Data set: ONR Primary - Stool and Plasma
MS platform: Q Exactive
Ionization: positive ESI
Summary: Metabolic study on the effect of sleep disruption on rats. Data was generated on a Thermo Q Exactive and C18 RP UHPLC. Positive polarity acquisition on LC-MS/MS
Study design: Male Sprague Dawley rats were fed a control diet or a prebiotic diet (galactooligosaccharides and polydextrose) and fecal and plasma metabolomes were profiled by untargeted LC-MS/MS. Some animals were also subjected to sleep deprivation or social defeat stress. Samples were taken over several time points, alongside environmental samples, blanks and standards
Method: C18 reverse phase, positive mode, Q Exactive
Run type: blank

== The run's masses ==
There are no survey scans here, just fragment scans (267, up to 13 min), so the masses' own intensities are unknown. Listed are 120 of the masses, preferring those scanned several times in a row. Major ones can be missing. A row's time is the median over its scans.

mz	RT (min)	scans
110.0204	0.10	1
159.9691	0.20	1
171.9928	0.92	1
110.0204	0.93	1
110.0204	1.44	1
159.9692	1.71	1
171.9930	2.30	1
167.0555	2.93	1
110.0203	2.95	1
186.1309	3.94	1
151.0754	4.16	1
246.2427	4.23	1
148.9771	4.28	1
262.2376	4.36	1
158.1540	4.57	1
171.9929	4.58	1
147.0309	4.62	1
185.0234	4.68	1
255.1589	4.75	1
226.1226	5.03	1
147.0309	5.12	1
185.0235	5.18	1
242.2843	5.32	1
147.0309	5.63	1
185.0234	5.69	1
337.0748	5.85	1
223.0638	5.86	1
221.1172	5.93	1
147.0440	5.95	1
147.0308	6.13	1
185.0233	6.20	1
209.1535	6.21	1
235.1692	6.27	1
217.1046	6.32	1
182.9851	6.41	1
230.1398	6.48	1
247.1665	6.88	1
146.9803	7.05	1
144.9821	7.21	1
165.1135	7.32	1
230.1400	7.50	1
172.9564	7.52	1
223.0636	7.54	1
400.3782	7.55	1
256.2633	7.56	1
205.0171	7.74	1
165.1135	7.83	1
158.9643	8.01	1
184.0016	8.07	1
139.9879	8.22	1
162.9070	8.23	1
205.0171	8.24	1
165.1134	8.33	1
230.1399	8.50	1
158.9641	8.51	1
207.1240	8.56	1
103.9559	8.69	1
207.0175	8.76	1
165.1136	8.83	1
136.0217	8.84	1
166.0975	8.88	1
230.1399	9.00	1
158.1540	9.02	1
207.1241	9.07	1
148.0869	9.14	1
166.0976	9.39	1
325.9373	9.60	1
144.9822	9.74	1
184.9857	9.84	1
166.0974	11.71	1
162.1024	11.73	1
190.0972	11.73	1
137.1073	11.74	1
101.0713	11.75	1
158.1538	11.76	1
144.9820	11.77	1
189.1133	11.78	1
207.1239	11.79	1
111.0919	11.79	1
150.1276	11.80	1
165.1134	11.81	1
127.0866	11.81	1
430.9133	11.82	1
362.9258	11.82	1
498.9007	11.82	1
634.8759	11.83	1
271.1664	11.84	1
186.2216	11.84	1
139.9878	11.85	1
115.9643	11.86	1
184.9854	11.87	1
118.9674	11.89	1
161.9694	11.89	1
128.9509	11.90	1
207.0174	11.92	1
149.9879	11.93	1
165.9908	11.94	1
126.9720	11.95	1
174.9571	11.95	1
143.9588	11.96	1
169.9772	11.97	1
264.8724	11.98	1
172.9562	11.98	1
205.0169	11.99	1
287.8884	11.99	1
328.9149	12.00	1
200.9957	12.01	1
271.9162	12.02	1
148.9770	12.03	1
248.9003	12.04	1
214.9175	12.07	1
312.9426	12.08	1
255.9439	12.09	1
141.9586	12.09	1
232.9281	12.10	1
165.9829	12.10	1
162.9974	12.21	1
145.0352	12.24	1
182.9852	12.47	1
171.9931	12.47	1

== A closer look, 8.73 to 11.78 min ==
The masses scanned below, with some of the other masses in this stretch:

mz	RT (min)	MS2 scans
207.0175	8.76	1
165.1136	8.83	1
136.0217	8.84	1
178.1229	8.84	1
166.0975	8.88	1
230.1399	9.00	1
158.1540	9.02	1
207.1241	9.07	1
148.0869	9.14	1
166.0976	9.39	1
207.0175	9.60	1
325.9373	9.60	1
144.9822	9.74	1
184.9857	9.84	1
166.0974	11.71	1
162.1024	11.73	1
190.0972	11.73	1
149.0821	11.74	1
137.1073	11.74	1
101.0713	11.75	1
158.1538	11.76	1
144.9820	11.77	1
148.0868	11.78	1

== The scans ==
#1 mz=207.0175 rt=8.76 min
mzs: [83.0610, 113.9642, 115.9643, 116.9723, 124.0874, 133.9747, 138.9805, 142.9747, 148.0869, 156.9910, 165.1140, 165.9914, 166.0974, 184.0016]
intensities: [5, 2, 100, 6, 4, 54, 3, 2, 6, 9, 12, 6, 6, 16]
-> Formula: undetermined. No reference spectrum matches.

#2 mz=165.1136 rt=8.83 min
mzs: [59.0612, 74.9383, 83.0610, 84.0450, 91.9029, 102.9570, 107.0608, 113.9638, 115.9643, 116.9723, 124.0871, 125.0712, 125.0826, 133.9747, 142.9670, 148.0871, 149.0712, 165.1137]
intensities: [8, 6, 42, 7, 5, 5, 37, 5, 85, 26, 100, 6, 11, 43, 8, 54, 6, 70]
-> Ion formula probably C8H13N4+.
Peak assignments:
165.1137 precursor
148.0871 C8H10N3+ loss of NH3
125.0826 C5H9N4+ loss of C3H4
124.0871 C6H10N3+ loss of C2H3N
107.0608 C6H7N2+ loss of C2H6N2
83.0610 C4H7N2+ loss of C4H6N2
59.0612 C2H7N2+

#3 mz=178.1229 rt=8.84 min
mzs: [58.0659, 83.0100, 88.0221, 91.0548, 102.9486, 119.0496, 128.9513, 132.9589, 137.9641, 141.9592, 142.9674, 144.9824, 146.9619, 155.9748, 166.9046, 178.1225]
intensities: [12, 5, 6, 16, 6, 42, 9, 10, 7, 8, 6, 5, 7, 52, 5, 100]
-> Composition C11H16NO+; not identified further.

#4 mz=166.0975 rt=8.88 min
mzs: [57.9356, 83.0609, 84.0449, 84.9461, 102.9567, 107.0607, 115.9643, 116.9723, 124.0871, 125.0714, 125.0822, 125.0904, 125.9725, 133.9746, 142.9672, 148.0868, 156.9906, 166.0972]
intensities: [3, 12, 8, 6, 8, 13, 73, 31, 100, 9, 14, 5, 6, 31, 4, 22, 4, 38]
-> Composition C8H12N3O+; not identified further. This scan alone may not settle the call.

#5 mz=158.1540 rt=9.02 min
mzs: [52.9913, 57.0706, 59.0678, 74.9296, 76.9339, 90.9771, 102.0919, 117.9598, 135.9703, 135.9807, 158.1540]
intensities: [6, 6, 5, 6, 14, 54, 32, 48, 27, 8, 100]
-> Likely formula C9H19NO ([M+H]+, ion C9H20NO+).

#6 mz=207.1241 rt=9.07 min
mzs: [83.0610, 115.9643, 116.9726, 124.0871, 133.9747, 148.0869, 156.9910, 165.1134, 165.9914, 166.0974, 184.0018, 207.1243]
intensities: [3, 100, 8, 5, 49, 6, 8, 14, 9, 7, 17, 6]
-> Composition C10H15N4O+; not identified further. This scan alone may not settle the call. Much of the strong signal is not assigned to this ion.

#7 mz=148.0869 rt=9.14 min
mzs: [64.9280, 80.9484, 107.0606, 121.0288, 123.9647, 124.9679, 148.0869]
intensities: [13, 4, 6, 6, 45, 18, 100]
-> Ion formula probably C8H10N3+.

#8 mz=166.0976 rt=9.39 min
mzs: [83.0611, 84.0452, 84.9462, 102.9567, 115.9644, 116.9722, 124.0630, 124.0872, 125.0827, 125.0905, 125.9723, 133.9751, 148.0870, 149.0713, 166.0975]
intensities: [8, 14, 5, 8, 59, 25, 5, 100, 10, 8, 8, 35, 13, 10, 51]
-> Likely formula C8H11N3O ([M+H]+, ion C8H12N3O+). This scan alone may not settle the call.
Peak assignments:
166.0975 precursor
149.0713 C8H9N2O+ loss of NH3
148.0870 C8H10N3+ loss of H2O
124.0872 C6H10N3+ loss of C2H2O
84.0452 C4H6NO+ loss of C4H6N2
83.0611 C4H7N2+ loss of C4H5NO

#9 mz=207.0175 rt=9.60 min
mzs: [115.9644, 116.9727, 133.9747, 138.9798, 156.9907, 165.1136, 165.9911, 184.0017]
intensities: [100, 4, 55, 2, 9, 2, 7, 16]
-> Likely inorganic or metal-containing ion. This scan alone may not settle the call.

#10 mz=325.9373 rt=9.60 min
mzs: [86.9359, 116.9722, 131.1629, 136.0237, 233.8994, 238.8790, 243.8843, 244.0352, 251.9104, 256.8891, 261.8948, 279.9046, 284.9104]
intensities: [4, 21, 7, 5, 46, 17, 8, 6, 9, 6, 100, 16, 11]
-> Likely inorganic or metal-containing ion.

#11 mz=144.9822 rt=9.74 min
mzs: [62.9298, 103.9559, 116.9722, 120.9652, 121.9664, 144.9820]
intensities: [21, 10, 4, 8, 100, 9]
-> Likely inorganic or metal-containing ion.

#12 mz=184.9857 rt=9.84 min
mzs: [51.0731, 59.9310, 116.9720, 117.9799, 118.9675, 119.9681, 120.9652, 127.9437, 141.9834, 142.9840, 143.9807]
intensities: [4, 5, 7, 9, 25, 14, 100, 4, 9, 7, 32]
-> Likely inorganic or metal-containing ion.

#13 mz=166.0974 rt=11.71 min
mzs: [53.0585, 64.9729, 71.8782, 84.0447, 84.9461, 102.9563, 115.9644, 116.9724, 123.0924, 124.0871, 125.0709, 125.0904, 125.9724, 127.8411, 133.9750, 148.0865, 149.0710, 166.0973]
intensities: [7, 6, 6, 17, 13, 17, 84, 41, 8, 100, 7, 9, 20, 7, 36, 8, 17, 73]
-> Composition C8H12N3O+; not identified further. This scan alone may not settle the call.

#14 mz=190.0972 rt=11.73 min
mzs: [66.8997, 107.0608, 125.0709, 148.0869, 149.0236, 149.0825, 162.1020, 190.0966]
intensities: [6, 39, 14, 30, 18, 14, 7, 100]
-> Likely formula C10H11N3O ([M+H]+, ion C10H12N3O+).
Peak assignments:
190.0966 precursor
162.1020 C9H12N3+ loss of CO
148.0869 C8H10N3+ loss of C2H2O
125.0709 C6H9N2O+ loss of C4H3N
107.0608 C6H7N2+ loss of C4H5NO
Structure candidates for C10H11N3O [M+H]+, most likely first:
2-(4-aminophenyl)-5-methyl-4H-pyrazol-3-one, CC1=NN(c2ccc(N)cc2)C(=O)C1 (0.42)
Cc1cc(C)n2c(=O)cc(C)nc2n1 (in silico) (0.03)
other (0.55)

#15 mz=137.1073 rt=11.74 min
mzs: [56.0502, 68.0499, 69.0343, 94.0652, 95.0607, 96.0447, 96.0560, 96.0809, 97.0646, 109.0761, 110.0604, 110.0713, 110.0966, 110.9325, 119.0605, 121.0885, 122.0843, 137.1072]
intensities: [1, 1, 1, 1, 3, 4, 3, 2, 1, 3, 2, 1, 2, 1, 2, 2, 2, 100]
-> Composition C8H13N2+; not identified further.
Peak assignments:
137.1072 precursor
122.0843 C7H10N2+•
121.0885 C8H11N+•
110.0966 C7H12N+ loss of HCN
109.0761 C6H9N2+ loss of C2H4
96.0809 C6H10N+ loss of C2H3N
95.0607 C5H7N2+ loss of C3H6
94.0652 C6H8N+ loss of C2H5N
68.0499 C4H6N+ loss of C4H7N
56.0502 C3H6N+ loss of C5H7N

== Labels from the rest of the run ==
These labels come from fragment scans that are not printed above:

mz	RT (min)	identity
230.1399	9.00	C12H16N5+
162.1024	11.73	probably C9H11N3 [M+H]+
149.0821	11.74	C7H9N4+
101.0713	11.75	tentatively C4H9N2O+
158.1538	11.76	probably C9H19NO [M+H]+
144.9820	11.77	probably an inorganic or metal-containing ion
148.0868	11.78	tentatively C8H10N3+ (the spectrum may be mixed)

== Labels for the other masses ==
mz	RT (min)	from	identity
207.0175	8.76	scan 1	not assigned
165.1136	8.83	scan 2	tentatively C8H13N4+
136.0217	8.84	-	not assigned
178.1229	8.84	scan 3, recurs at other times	probably C11H16NO+ (perhaps background, or a peak's tail)
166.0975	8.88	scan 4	probably C8H12N3O+
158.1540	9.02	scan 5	probably C9H19NO [M+H]+
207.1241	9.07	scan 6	probably C10H15N4O+ (the spectrum may be mixed)
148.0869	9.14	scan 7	tentatively C8H10N3+
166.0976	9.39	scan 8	probably C8H11N3O [M+H]+
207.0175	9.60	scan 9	probably an inorganic or metal-containing ion
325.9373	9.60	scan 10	probably an inorganic or metal-containing ion
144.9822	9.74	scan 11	probably an inorganic or metal-containing ion
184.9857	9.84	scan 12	probably an inorganic or metal-containing ion
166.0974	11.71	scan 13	probably C8H12N3O+
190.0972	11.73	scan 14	probably C10H11N3O [M+H]+
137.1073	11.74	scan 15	C8H13N2+